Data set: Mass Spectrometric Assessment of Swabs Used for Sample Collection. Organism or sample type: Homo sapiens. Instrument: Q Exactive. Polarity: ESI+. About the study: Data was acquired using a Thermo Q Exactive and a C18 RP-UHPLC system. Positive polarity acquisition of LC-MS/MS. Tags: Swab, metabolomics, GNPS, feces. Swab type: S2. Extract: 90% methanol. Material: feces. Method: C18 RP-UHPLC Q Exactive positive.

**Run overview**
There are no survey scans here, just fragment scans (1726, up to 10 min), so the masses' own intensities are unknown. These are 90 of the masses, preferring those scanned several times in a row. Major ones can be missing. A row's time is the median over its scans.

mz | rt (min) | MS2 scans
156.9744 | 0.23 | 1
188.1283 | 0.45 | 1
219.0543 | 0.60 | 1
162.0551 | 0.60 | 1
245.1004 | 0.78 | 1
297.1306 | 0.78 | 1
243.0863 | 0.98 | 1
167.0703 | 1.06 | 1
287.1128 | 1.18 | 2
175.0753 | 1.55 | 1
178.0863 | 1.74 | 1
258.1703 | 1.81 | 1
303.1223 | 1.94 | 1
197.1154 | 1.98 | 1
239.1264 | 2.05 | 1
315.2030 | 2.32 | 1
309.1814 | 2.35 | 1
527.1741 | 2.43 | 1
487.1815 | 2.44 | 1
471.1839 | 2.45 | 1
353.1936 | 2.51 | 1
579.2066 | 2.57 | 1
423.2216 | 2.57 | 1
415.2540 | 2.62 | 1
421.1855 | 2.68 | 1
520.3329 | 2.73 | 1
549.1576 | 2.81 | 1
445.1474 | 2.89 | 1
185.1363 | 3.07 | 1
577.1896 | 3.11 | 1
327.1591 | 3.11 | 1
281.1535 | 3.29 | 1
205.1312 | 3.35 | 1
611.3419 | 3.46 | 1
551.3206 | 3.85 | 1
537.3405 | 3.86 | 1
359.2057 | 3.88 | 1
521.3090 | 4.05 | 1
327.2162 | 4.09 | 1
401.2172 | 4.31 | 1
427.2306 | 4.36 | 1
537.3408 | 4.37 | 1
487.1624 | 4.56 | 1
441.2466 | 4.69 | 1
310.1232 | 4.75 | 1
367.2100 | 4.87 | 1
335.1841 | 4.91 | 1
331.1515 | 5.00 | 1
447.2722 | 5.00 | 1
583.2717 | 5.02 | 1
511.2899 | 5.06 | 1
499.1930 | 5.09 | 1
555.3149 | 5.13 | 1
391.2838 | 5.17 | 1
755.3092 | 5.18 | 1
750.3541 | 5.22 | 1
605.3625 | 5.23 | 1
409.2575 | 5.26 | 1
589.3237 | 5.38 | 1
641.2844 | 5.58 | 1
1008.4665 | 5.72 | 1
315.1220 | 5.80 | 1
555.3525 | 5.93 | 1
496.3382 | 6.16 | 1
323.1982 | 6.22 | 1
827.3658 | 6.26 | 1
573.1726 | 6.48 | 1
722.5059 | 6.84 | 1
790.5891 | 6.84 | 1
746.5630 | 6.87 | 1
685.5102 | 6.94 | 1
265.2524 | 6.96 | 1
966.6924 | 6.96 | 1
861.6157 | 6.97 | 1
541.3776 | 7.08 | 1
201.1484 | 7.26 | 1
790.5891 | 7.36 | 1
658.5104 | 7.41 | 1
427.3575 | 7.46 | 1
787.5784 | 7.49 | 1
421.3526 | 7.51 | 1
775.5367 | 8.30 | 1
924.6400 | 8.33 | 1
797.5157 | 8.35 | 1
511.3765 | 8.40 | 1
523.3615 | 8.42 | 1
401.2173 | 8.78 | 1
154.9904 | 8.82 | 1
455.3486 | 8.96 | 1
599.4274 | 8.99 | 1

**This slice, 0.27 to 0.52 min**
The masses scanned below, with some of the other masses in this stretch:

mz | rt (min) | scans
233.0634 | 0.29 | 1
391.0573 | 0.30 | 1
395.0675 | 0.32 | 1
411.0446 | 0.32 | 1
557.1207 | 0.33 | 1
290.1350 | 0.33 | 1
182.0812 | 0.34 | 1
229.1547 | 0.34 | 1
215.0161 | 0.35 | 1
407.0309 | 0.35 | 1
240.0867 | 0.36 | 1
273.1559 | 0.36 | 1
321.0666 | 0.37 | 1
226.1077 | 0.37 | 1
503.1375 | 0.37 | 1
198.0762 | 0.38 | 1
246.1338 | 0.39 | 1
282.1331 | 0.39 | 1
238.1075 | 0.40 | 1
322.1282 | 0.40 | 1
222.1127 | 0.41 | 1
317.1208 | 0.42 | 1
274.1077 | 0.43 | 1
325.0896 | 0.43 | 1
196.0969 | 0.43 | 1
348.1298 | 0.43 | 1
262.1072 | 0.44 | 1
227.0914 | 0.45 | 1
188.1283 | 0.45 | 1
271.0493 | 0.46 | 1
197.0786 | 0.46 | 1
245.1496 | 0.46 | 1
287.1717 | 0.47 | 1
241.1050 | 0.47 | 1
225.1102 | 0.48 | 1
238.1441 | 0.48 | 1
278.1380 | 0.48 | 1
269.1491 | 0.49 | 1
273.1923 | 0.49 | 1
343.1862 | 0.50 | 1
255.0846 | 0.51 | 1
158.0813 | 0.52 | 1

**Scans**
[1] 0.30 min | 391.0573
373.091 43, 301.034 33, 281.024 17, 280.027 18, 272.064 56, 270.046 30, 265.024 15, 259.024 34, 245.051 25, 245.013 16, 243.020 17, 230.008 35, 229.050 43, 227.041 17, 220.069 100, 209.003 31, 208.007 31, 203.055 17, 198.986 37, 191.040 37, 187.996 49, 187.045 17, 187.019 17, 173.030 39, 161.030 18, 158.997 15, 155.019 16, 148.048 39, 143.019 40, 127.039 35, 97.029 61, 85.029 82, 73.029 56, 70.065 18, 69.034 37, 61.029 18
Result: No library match. No confident formula. Low-mass fragments fit 127.039 C6H7O3+, 97.029 C5H5O2+, 85.029 C4H5O2+, 73.029 C3H5O2+, 70.065 C4H8N+, 69.034 C4H5O+, 61.029 C2H5O2+. Often a marker: 70.065 (proline immonium); isomers are possible.

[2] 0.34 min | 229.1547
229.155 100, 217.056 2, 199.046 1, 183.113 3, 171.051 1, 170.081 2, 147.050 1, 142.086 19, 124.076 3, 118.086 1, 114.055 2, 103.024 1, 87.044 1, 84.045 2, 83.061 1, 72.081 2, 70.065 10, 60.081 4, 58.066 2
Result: Tentatively Tmap, CC(C(=O)N1CCCC1C(=O)[O-])[N+](C)(C)C (C11H21N2O3, [M]+). Class: Carboxylic acids and derivatives.
Fragment ions:
- 58.066 C3H8N+
- 60.081 C3H10N+
- 70.065 C4H8N+
- 72.081 C4H10N+
- 83.061 C4H7N2+
- 84.045 C4H6NO+
- 87.044 C4H7O2+
- 114.055 C5H8NO2+
- 118.086 C5H12NO2+
- 124.076 C7H10NO+
- 142.086 C7H12NO2+ loss of C4H9NO
- 170.081 C8H12NO3+ loss of C3H9N
- 183.113 C9H15N2O2+ loss of C2H6O
- 229.155 precursor
Structure candidates for C11H20N2O3 [M]+, most likely first:
- Tmap, CC(C(=O)N1CCCC1C(=O)[O-])[N+](C)(C)C: 66%
- other: 34%

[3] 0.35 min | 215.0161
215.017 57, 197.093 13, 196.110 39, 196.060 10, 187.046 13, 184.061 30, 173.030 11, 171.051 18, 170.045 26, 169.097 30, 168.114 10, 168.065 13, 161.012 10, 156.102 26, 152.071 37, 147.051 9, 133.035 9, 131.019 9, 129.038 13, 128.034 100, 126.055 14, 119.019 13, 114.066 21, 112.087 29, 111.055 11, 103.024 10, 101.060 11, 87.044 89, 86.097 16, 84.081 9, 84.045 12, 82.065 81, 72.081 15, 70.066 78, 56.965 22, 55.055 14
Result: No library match. No confident formula. Low-mass fragments fit 87.044 C4H7O2+.

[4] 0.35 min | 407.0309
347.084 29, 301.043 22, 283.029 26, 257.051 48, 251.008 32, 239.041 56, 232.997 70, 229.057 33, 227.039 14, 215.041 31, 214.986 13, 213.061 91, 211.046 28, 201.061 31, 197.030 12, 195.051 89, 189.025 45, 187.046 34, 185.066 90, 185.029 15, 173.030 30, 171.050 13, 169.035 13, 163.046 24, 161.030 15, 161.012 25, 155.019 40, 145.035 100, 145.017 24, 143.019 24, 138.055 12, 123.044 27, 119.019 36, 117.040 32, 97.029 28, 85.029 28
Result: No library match. No confident formula. Low-mass fragments fit 138.055 C7H8NO2+, 123.044 C7H7O2+, 97.029 C5H5O2+, 85.029 C4H5O2+.

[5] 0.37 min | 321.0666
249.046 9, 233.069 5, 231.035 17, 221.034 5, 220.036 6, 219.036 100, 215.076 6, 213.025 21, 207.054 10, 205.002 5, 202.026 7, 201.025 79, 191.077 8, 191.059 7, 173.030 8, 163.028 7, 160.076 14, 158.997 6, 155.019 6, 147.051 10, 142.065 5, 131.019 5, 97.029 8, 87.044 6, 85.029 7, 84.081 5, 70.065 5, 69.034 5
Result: Reads as metal adduct ion.

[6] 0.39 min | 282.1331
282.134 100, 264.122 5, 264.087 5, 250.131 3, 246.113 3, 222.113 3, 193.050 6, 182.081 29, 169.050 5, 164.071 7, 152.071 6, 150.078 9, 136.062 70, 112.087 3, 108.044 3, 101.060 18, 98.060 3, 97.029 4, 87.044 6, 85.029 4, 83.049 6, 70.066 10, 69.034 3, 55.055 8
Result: Best ion formula, uncertain: C14H20NO5+. This ion alone may not settle the call.

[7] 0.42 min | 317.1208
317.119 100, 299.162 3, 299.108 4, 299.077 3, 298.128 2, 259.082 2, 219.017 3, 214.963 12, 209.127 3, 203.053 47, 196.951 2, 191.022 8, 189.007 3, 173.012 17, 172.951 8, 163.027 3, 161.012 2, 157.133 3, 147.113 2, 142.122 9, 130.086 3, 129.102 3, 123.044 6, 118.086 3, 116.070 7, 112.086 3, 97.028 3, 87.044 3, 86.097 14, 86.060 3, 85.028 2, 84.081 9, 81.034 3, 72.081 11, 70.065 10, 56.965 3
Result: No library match. No confident formula. Low-mass fragments fit 118.086 C5H12NO2+, 116.070 C5H10NO2+, 112.086 C5H10N3+, 87.044 C4H7O2+, 86.097 C5H12N+, 86.060 C4H8NO+, 84.081 C5H10N+, 81.034 C5H5O+, 72.081 C4H10N+, 70.065 C4H8N+. Often a marker: 86.097 (leucine or isoleucine immonium), 84.081 (lysine or pipecolate immonium), 70.065 (proline immonium); isomers are possible.

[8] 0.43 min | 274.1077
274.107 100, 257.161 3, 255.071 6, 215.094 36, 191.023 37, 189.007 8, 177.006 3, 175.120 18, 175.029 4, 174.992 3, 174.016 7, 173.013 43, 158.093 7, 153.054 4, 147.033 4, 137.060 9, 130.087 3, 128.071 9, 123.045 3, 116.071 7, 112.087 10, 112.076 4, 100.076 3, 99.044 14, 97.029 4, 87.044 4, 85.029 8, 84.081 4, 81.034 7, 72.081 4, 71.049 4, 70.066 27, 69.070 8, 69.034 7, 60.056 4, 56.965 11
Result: Best ion formula, uncertain: C15H16NO4+. A better scan would help confirm this.

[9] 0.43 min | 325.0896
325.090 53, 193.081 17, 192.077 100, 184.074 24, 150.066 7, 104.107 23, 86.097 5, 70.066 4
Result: Best ion formula, uncertain: C13H18NaO8+. A better scan would help confirm this.

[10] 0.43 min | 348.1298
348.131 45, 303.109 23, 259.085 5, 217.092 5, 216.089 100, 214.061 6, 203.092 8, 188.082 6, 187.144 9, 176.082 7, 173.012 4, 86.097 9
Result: Likely Kinetin Riboside, OCC1OC(n2cnc3c(NCc4ccco4)ncnc32)C(O)C1O or a close isomer (C15H17N5O5, [M+H]+).
Fragment ions:
- 86.097 C5H12N+
- 176.082 C9H10N3O+
- 188.082 C10H10N3O+
- 214.061 C11H8N3O2+
- 216.089 C10H10N5O+
- 303.109 C14H15N4O4+ loss of CH3NO
- 348.131 precursor
Structure candidates for C15H17N5O5 [M+H]+, most likely first:
- Kinetin Riboside, OCC1OC(n2cnc3c(NCc4ccco4)ncnc32)C(O)C1O: 29%
- other: 71%

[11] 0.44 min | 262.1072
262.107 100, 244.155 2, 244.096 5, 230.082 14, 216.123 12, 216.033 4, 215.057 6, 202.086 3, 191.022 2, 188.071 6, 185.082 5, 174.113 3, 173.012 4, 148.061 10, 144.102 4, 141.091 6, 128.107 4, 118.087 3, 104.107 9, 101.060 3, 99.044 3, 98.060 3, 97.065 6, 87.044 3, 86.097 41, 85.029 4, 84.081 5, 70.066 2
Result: Composition C14H16NO4+; not identified further.
Fragment ions:
- 70.066 C4H8N+
- 84.081 C5H10N+
- 85.029 C4H5O2+
- 87.044 C4H7O2+
- 97.065 C6H9O+
- 98.060 C5H8NO+
- 99.044 C5H7O2+
- 101.060 C5H9O2+
- 141.091 C8H13O2+
- 148.061 C5H10NO4+
- 185.082 C9H13O4+ loss of C5H3N
- 188.071 C11H10NO2+ loss of C3H6O2
- 202.086 C12H12NO2+ loss of C2H4O2
- 215.057 C12H9NO3+•
- 230.082 C13H12NO3+ loss of CH4O
- 244.096 C14H14NO3+ loss of H2O
- 262.107 precursor

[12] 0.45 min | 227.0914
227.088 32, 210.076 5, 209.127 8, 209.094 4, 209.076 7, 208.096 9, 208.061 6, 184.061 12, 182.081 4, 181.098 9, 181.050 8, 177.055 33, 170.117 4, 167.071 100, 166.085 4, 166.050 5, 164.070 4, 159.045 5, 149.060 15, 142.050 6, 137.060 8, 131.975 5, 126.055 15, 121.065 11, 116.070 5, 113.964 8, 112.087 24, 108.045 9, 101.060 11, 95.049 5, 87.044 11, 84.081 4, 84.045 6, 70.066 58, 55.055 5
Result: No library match. No confident formula. Losses from the precursor: C2H4O2 to 167.071. Low-mass fragments fit 121.065 C8H9O+, 112.087 C5H10N3+, 108.045 C6H6NO+, 101.060 C5H9O2+, 87.044 C4H7O2+, 84.045 C4H6NO+, 70.066 C4H8N+, 55.055 C4H7+. Often a marker: 70.066 (proline immonium); isomers are possible.

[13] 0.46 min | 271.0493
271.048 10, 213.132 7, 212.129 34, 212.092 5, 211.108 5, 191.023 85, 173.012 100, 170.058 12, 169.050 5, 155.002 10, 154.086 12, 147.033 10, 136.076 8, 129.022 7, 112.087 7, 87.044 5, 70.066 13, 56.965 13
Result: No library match. No confident formula. Low-mass fragments fit 154.086 C8H12NO2+, 112.087 C5H10N3+, 87.044 C4H7O2+, 70.066 C4H8N+.

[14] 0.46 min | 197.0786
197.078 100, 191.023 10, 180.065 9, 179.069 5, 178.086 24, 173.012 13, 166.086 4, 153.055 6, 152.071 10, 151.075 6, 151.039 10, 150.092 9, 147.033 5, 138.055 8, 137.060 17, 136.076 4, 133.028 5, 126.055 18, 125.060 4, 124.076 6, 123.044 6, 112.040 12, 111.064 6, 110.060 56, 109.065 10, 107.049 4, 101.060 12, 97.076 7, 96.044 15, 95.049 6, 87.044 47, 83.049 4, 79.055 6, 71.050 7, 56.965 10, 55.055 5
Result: Composition C8H14NaO4+; not identified further. This ion alone may not settle the call.

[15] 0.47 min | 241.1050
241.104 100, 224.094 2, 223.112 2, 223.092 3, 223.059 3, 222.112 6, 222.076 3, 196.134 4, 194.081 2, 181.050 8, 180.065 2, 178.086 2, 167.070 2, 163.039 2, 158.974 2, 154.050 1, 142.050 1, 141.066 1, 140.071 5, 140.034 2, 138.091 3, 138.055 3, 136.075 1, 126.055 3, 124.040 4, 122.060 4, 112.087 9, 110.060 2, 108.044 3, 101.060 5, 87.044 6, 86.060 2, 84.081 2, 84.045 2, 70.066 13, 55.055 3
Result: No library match. No confident formula. Low-mass fragments fit 112.087 C5H10N3+, 101.060 C5H9O2+, 87.044 C4H7O2+, 86.060 C4H8NO+, 84.081 C5H10N+, 84.045 C4H6NO+, 70.066 C4H8N+, 55.055 C4H7+. Often a marker: 84.081 (lysine or pipecolate immonium), 84.045 (glutamate or glutamine fragment), 70.066 (proline immonium); isomers are possible.

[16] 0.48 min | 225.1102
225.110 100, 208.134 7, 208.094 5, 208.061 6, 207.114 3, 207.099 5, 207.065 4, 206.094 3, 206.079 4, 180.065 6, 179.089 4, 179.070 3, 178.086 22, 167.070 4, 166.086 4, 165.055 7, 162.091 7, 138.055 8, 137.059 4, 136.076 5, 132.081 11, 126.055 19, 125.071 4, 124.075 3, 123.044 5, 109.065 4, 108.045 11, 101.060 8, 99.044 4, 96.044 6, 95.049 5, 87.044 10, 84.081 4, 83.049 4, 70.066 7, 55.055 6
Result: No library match. No confident formula. Losses from the precursor: H2O to 207.099. Low-mass fragments fit 132.081 C9H10N+, 101.060 C5H9O2+, 99.044 C5H7O2+, 87.044 C4H7O2+, 84.081 C5H10N+, 83.049 C5H7O+, 70.066 C4H8N+, 55.055 C4H7+. Often a marker: 84.081 (lysine or pipecolate immonium), 70.066 (proline immonium); isomers are possible.

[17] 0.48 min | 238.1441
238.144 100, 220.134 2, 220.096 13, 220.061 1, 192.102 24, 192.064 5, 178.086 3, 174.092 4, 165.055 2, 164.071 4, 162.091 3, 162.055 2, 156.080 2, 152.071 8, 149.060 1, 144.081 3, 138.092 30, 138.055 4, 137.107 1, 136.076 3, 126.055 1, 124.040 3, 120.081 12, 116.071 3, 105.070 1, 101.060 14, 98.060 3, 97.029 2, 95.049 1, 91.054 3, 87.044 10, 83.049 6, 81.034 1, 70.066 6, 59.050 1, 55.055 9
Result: C13H20NO3+; most likely C13H19NO3 as [M+H]+. No structure assigned.
Fragment ions:
- 55.055 C4H7+
- 59.050 C3H7O+
- 70.066 C4H8N+
- 81.034 C5H5O+
- 83.049 C5H7O+
- 87.044 C4H7O2+
- 91.054 C7H7+
- 95.049 C6H7O+
- 97.029 C5H5O2+
- 98.060 C5H8NO+
- 101.060 C5H9O2+
- 105.070 C8H9+
- 116.071 C5H10NO2+
- 120.081 C8H10N+
- 124.040 C6H6NO2+
- 126.055 C6H8NO2+
- 136.076 C8H10NO+
- 138.055 C7H8NO2+
- 138.092 C8H12NO+
- 144.081 C10H10N+
- 149.060 C9H9O2+ loss of C4H11NO
- 152.071 C8H10NO2+ loss of C5H10O
- 156.080 C11H10N+
- 162.091 C10H12NO+ loss of C3H8O2
- 164.071 C9H10NO2+ loss of C4H10O
- 165.055 C9H9O3+ loss of C4H11N
- 174.092 C11H12NO+
- 178.086 C10H12NO2+ loss of C3H8O
- 192.102 C11H14NO2+ loss of C2H6O
- 220.134 C13H18NO2+ loss of H2O
- 238.144 precursor
Structure candidates for C13H19NO3 [M+H]+, most likely first:
- 7-Angelylretronecine, CC=C(C)C(=O)OC1CCN2CC=C(CO)C12: 28%
- CC=C(C)C(=O)OCC1=CCC2CCC(O)N12: 6%
- CC=C(C)C(=O)OCC1=CCN2CC(O)CC12: 4%
- other: 62%

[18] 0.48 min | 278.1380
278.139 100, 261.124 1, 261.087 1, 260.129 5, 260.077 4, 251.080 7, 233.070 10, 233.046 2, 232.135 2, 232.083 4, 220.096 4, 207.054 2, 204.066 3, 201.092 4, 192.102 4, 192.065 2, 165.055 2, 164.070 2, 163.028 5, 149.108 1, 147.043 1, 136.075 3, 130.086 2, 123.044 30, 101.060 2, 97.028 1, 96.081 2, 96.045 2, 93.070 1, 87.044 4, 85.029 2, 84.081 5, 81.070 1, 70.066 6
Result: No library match. No confident formula. Losses from the precursor: H2O to 260.129. Low-mass fragments fit 130.086 C6H12NO2+, 123.044 C7H7O2+, 101.060 C5H9O2+, 96.081 C6H10N+, 96.045 C5H6NO+, 87.044 C4H7O2+, 85.029 C4H5O2+, 84.081 C5H10N+, 70.066 C4H8N+. Often a marker: 84.081 (lysine or pipecolate immonium), 70.066 (proline immonium); isomers are possible.

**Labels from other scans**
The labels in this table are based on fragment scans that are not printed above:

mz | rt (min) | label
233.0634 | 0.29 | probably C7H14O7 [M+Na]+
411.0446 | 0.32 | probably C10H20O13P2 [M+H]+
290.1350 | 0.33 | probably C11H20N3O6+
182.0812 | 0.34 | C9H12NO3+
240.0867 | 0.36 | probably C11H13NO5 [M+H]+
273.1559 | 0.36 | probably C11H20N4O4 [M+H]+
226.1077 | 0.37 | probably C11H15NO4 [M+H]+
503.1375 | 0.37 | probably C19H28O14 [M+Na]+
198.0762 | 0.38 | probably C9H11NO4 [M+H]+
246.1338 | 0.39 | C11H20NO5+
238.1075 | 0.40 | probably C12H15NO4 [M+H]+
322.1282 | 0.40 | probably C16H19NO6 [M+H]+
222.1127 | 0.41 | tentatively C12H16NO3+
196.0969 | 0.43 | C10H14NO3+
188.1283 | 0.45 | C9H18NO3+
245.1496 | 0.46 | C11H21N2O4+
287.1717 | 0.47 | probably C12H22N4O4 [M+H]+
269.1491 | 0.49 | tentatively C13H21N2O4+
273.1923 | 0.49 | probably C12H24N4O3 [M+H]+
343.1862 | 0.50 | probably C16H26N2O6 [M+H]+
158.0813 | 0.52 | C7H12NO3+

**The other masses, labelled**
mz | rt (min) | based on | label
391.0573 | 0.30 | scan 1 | unknown
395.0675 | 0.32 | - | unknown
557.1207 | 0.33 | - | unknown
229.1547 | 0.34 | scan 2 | tentatively Tmap, C11H21N2O3 [M]+
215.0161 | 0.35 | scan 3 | unknown
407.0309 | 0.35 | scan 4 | unknown
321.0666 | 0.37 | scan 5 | probably a metal adduct ion
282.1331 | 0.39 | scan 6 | tentatively C14H20NO5+
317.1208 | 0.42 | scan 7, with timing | probably [M+2Na-H]+ of the molecule that gives 273.1559 (C11H20N4O4)
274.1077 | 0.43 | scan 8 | tentatively C15H16NO4+
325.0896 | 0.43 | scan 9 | tentatively C13H18NaO8+
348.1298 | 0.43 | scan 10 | likely Kinetin Riboside or an isomer, C15H17N5O5 [M+H]+
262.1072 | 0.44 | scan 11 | C14H16NO4+
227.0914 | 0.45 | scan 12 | unknown
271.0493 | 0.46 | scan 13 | unknown
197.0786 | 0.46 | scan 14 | probably C8H14NaO4+
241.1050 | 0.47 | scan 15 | unknown
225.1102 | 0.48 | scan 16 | unknown
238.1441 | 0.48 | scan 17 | probably C13H19NO3 [M+H]+
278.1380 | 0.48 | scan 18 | unknown
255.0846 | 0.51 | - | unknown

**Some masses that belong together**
- At 0.36 min, 2 masses probably come from one molecule, C11H20N4O4: 273.1559 [M+H]+ and 317.1208 [M+2Na-H]+.